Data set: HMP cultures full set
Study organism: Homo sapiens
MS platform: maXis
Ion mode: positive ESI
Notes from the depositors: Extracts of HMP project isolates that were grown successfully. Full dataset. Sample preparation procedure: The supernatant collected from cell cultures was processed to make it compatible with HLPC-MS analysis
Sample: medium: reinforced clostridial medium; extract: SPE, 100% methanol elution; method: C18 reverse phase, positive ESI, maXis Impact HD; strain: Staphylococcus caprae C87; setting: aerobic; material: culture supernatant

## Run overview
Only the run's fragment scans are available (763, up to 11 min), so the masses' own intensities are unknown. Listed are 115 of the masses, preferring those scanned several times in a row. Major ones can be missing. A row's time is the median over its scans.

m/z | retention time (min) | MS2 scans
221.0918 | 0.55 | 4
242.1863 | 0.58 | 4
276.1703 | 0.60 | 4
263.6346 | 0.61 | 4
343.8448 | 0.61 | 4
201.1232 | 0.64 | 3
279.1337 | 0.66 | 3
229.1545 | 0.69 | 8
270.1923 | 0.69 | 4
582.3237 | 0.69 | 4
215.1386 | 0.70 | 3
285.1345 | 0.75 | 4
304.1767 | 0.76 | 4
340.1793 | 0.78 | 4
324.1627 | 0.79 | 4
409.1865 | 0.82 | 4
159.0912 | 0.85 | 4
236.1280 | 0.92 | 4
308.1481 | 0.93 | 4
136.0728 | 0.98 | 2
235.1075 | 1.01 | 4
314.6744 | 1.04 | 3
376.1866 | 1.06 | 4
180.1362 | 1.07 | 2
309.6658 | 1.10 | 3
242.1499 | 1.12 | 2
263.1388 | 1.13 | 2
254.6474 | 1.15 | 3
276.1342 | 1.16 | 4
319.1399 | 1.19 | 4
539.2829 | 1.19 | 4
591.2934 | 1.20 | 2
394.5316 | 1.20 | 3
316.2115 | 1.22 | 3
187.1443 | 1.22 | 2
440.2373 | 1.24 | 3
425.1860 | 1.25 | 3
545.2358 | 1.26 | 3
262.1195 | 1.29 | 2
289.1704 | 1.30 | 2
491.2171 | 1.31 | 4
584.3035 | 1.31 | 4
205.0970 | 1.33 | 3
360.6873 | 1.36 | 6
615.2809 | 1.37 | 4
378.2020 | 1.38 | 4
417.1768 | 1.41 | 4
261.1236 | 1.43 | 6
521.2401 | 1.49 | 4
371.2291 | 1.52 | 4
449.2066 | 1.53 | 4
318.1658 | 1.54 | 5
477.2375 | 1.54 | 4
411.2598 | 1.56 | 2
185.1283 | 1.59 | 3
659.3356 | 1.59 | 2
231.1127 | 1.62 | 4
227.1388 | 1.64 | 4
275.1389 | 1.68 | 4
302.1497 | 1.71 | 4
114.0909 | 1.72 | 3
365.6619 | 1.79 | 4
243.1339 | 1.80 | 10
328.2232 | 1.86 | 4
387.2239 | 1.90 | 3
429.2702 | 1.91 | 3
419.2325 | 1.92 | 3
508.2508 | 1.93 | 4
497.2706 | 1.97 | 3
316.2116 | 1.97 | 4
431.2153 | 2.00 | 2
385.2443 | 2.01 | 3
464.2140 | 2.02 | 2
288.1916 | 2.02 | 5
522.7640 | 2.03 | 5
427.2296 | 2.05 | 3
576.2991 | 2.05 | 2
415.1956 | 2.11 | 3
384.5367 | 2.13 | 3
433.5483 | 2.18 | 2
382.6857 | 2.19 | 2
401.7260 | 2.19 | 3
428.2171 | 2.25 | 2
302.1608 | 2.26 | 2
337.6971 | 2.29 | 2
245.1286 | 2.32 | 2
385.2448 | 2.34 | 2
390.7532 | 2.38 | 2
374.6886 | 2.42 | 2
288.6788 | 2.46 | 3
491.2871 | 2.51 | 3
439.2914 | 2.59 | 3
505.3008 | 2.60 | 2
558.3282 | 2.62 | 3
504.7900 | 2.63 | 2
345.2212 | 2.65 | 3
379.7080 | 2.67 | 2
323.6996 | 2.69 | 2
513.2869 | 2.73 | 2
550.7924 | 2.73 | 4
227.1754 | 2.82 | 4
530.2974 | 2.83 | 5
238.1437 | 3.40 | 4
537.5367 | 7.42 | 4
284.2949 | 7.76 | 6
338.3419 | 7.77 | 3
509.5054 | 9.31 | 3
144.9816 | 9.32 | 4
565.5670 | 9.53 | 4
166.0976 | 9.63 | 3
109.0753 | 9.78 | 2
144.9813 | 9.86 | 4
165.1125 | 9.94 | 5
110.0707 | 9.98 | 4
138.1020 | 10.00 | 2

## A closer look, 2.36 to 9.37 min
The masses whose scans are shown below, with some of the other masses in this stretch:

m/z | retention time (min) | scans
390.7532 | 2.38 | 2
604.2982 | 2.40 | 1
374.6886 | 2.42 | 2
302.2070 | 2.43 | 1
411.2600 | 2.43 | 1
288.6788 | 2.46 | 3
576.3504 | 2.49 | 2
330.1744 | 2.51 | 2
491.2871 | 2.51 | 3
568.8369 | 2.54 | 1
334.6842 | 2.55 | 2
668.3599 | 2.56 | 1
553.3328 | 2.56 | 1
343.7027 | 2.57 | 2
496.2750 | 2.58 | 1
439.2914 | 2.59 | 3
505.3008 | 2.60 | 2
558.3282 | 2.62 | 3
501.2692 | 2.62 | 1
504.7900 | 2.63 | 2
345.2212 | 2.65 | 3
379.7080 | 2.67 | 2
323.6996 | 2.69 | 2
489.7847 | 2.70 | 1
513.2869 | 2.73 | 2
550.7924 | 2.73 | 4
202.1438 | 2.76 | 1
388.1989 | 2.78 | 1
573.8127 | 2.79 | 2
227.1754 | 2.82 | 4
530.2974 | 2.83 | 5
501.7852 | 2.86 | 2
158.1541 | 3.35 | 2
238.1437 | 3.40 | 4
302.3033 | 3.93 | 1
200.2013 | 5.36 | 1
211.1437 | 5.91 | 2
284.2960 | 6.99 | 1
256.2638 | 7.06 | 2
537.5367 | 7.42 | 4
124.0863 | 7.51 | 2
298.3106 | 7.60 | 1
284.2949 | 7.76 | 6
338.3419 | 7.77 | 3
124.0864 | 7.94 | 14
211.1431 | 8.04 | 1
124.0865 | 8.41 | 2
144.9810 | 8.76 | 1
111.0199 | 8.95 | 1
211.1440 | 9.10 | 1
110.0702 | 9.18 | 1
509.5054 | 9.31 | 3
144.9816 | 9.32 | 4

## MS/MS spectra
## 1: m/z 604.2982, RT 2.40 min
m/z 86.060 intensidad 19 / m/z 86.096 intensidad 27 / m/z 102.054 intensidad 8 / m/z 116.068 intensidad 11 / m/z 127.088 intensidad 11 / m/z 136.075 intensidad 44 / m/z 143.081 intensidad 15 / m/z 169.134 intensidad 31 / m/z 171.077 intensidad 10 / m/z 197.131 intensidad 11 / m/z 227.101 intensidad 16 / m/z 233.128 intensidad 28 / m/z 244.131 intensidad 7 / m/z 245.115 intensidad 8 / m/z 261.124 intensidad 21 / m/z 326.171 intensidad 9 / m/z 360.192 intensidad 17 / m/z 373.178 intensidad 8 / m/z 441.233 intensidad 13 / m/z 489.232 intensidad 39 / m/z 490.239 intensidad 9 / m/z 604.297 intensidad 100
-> [M+H]+ of C29H41N5O9; a weak lead is beta-casochemotide-1, CC(C)C(NC(=O)C1CCCN1C(=O)C(N)Cc1ccc(O)cc1)C(=O)NC(CCC(=O)O)C(=O)N1CCCC1C(=O)O or something close to it. Likely class: Polypeptides.
Fragment ions:
86.060 C4H8NO+
86.096 C5H12N+
136.075 C8H10NO+
143.081 C6H11N2O2+
169.134 C9H17N2O+
171.077 C7H11N2O3+
197.131 C15H17+
227.101 C10H15N2O4+
233.128 C13H17N2O2+
245.115 C15H17O3+
261.124 C14H17N2O3+
326.171 C15H24N3O5+
441.233 C20H33N4O7+ (C9H9NO2 lost)
489.232 C24H33N4O7+ (C5H9NO2 lost)
490.239 C26H36NO8+ (C3H6N4O lost)
604.297 C29H42N5O9+ (precursor)

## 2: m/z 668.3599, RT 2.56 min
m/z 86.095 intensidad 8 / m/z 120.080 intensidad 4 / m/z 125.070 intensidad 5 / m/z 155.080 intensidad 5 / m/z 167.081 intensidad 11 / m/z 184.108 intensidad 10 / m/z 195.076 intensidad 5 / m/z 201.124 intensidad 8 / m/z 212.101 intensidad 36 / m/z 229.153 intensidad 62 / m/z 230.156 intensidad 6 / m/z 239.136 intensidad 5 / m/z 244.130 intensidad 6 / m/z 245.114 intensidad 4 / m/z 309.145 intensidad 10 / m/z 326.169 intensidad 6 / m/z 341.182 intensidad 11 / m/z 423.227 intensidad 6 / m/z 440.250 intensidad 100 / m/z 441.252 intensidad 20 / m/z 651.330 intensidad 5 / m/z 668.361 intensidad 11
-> C30H50N7O10+; most likely C30H49N7O10 as [M+H]+. No structure assigned.
Fragment ions:
86.095 C5H12N+
125.070 C6H9N2O+
167.081 C8H11N2O2+
184.108 C8H14N3O2+
195.076 C9H11N2O3+
201.124 C9H17N2O3+
212.101 C9H14N3O3+
229.153 C11H21N2O3+
651.330 C30H47N6O10+ (NH3 lost)
668.361 C30H50N7O10+ (precursor)

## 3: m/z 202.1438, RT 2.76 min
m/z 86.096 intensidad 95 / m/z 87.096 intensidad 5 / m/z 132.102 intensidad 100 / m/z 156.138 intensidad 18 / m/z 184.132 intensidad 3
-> C10H20NO3+; most likely C10H19NO3 as [M+H]+. No structure assigned. Likely class: Carboxylic acids and derivatives.
Fragment ions:
86.096 C5H12N+ (C5H8O3 lost)
132.102 C6H14NO2+ (C4H6O lost)
156.138 C9H18NO+ (CH2O2 lost)

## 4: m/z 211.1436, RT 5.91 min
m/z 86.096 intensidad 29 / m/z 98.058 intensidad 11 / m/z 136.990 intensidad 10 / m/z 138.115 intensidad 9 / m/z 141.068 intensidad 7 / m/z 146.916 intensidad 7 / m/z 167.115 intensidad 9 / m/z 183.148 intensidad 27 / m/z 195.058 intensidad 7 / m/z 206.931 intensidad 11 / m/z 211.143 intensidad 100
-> C11H19N2O2+; most likely C11H18N2O2 as [M+H]+. No structure assigned. Likely class: Carboxylic acids and derivatives.
Fragment ions:
86.096 C5H12N+ (C6H7NO2 lost)
183.148 C10H19N2O+ (CO lost)
211.143 C11H19N2O2+ (precursor)
Candidates for C11H18N2O2 [M+H]+, with the chance of each:
Cyclo(proline-leucine), CC(C)CC1NC(=O)C2CCCN2C1=O 0.34
CCCCC1NC(=O)C2CCCN2C1=O 0.05
not listed 0.61

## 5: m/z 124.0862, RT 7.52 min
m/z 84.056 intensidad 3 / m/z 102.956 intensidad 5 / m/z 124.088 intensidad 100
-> Tentative composition C6H10N3+. A better scan would help confirm this.

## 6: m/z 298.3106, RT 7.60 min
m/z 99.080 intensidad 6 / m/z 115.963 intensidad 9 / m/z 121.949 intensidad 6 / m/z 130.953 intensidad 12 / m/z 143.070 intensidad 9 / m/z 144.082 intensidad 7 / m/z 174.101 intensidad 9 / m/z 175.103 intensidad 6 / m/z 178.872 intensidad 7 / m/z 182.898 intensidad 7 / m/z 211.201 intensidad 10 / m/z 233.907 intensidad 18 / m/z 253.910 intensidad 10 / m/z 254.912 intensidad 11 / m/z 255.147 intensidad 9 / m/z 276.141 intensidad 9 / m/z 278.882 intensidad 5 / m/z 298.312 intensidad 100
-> Tentative composition C19H40NO+.

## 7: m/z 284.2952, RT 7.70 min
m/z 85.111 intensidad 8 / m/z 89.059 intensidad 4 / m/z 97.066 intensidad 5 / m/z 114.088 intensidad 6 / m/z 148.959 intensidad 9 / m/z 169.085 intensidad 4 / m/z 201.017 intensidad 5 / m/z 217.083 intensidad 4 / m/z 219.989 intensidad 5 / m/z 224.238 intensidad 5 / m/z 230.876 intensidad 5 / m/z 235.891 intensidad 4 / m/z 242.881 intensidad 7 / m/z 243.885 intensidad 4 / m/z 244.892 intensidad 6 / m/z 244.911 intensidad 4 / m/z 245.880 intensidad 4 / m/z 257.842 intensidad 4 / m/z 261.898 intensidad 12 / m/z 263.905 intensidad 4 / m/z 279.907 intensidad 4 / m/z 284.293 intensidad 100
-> Tentative composition C18H38NO+.

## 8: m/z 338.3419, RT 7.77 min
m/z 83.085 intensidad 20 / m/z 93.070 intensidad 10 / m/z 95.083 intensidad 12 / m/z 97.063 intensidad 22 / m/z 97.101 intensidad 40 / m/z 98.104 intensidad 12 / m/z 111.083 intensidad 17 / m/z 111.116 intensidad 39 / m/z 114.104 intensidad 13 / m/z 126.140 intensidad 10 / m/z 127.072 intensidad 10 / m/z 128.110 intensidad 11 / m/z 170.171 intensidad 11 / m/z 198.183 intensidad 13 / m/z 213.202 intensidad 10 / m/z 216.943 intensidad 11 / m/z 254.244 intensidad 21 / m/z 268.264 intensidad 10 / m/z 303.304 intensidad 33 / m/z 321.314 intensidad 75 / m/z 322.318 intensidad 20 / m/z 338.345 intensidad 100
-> Neutral losses: NH3 to 321.314, H2O + NH3 to 303.304. Ranked ion formulas (unconfirmed): C22H44NO+, score 0.91. Top candidate: [M+H]+ of C22H43NO. Under C22H44NO+: fragment formulas: 321.314 C22H41O+, 303.304 C22H39+, 268.264 C17H34NO+, 198.183 C12H24NO+, 111.116 C8H15+, 97.101 C7H13+, 97.063 C6H9O+, 93.070 C7H9+, 83.085 C6H11+. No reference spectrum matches.

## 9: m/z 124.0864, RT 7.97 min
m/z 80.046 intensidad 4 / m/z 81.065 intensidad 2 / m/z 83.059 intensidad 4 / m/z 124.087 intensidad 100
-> Tentative composition C6H10N3+.

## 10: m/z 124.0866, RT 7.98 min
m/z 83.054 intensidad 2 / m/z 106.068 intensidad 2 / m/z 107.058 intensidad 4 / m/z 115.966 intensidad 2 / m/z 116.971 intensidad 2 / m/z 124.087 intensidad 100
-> C6H10N3+; most likely C6H9N3 as [M+H]+. No structure assigned.

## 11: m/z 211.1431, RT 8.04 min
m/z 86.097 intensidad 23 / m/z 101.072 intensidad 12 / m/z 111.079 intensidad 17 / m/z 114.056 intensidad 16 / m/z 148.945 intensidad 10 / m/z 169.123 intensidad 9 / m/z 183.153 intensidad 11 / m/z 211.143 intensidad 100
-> Tentative composition C11H19N2O2+.
Fragment ions:
86.097 C5H12N+ (C6H7NO2 lost)
111.079 C7H11O+ (C4H8N2O lost)
114.056 C5H8NO2+ (C6H11N lost)
169.123 C10H17O2+ (CH2N2 lost)
211.143 C11H19N2O2+ (precursor)
Candidates for C11H18N2O2 [M+H]+, with the chance of each:
4-(2-methyl-5-oxocyclohexyl)piperazin-2-one, CC1CCC(=O)CC1N1CCNC(=O)C1 0.11
not listed 0.89

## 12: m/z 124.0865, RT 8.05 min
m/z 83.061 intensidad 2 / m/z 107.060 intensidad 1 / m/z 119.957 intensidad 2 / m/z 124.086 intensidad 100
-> Composition C6H10N3+; not identified further.
Fragment ions:
83.061 C4H7N2+ (C2H3N lost)
107.060 C6H7N2+ (NH3 lost)
124.086 C6H10N3+ (precursor)

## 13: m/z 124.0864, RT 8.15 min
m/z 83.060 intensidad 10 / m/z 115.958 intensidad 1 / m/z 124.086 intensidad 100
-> Composition C6H10N3+; not identified further. A better scan would help confirm this.
Fragment ions:
83.060 C4H7N2+ (C2H3N lost)
124.086 C6H10N3+ (precursor)

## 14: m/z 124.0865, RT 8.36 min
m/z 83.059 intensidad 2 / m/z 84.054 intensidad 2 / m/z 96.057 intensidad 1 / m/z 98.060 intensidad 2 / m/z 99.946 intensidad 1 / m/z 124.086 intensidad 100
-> Composition C6H10N3+; not identified further.

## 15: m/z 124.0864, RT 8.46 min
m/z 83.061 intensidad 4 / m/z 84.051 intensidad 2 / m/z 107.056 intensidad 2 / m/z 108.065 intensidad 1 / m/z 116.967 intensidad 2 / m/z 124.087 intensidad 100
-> Composition C6H10N3+; not identified further.

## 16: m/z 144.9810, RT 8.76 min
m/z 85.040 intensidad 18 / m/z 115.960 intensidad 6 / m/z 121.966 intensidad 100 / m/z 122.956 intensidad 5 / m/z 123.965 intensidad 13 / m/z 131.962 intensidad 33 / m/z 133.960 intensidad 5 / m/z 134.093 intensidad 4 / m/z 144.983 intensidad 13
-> Tentative composition C2H7ClO3P+. A better scan would help confirm this. Some main peaks are unassigned, so the spectrum may be mixed.

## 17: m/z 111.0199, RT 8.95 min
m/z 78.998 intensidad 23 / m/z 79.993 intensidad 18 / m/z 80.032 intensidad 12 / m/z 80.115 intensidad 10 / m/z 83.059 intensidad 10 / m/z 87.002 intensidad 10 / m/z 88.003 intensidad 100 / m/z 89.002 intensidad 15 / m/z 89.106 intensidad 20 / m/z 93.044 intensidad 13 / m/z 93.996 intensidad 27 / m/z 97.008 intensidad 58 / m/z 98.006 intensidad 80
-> Tentative composition C2H8O3P+. A better scan would help confirm this. Some main peaks are unassigned, so the spectrum may be mixed.

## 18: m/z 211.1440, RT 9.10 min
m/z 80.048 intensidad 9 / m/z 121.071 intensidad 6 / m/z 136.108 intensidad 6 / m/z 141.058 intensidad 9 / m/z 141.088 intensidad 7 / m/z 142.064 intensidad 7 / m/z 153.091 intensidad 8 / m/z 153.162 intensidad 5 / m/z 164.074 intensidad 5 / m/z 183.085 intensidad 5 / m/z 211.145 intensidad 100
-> Tentative composition C11H19N2O2+.

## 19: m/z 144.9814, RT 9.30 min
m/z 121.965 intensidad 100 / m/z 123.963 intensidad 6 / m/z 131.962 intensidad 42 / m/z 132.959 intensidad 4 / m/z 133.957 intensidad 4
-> Likely inorganic or metal-containing ion.

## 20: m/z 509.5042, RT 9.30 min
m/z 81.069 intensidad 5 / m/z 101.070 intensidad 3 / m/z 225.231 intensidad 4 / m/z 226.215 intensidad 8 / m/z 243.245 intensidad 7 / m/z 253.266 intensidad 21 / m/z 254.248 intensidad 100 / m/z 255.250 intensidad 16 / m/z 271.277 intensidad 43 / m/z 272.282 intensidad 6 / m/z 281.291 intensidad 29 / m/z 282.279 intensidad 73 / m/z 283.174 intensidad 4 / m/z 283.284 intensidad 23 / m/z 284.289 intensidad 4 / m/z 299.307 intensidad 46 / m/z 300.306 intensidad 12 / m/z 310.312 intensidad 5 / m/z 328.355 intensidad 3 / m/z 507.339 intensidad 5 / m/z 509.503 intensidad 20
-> C32H65N2O2+; most likely C32H64N2O2 as [M+H]+. No structure assigned.

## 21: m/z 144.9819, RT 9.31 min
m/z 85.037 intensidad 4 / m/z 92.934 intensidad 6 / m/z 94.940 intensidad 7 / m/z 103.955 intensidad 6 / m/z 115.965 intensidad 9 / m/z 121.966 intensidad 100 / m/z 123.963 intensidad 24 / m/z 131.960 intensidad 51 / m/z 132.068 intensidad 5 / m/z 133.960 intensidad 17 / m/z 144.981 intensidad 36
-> Likely inorganic or metal-containing ion.

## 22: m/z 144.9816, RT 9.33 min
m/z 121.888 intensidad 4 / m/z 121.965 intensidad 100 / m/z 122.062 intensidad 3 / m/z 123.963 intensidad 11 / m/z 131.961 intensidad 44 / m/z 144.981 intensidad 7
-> Likely inorganic or metal-containing ion.

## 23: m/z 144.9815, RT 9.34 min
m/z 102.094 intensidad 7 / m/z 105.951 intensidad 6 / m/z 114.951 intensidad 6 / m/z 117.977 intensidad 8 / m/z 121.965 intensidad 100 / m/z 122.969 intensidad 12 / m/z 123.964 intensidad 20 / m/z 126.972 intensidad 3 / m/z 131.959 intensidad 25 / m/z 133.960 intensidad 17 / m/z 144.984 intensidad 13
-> Likely inorganic or metal-containing ion.

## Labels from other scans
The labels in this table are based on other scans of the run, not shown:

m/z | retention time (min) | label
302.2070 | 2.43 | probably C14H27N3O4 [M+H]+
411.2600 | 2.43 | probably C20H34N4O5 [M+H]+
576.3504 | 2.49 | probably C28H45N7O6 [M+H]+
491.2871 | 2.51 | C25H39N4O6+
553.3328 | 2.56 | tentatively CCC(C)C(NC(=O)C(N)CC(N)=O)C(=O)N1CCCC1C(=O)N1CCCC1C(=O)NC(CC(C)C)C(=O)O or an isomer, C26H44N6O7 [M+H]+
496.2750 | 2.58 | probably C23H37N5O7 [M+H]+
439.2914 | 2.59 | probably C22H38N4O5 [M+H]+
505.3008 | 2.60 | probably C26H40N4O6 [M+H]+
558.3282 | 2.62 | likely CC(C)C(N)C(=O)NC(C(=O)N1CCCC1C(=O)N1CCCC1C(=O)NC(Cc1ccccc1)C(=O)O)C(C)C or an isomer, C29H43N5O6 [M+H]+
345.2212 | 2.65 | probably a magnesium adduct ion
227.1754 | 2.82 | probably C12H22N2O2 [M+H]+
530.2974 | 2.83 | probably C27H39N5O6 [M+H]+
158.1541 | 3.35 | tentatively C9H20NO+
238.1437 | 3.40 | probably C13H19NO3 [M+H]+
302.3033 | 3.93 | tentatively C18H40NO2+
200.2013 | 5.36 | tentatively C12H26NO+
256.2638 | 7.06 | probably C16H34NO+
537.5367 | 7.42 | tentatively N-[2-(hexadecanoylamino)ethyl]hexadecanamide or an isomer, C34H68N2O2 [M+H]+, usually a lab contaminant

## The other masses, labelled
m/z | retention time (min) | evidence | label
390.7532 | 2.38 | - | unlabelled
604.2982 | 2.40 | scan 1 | tentatively beta-casochemotide-1 or an isomer, C29H41N5O9 [M+H]+
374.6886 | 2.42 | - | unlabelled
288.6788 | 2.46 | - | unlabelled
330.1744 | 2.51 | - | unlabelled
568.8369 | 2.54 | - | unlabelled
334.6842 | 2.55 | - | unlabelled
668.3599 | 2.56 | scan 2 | probably C30H49N7O10 [M+H]+
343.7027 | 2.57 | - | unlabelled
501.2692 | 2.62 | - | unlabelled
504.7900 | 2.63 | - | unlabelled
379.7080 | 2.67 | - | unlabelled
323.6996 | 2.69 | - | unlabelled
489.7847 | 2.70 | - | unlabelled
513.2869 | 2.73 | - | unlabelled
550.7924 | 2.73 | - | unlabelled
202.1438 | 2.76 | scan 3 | probably C10H19NO3 [M+H]+
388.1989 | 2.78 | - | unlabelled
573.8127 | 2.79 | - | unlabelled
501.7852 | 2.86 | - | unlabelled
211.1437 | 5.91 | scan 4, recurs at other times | probably C11H18N2O2 [M+H]+ (perhaps background, or a peak's tail)
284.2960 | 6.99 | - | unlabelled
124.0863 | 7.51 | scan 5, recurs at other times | tentatively C6H10N3+ (perhaps background, or a peak's tail)
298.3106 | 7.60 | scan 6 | tentatively C19H40NO+
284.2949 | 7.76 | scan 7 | tentatively C18H38NO+
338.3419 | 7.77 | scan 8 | unlabelled
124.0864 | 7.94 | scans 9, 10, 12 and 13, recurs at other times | probably C6H9N3 [M+H]+ (perhaps background, or a peak's tail)
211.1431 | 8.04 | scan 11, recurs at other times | tentatively C11H19N2O2+ (perhaps background, or a peak's tail)
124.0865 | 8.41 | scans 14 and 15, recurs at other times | probably C6H10N3+ (perhaps background, or a peak's tail)
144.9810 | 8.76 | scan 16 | tentatively C2H7ClO3P+ (the spectrum may be mixed)
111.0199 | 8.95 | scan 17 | tentatively C2H8O3P+ (the spectrum may be mixed)
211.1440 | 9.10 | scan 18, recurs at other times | tentatively C11H19N2O2+ (perhaps background, or a peak's tail)
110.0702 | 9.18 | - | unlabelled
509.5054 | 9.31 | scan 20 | probably C32H64N2O2 [M+H]+
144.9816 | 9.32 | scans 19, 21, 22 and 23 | probably an inorganic or metal-containing ion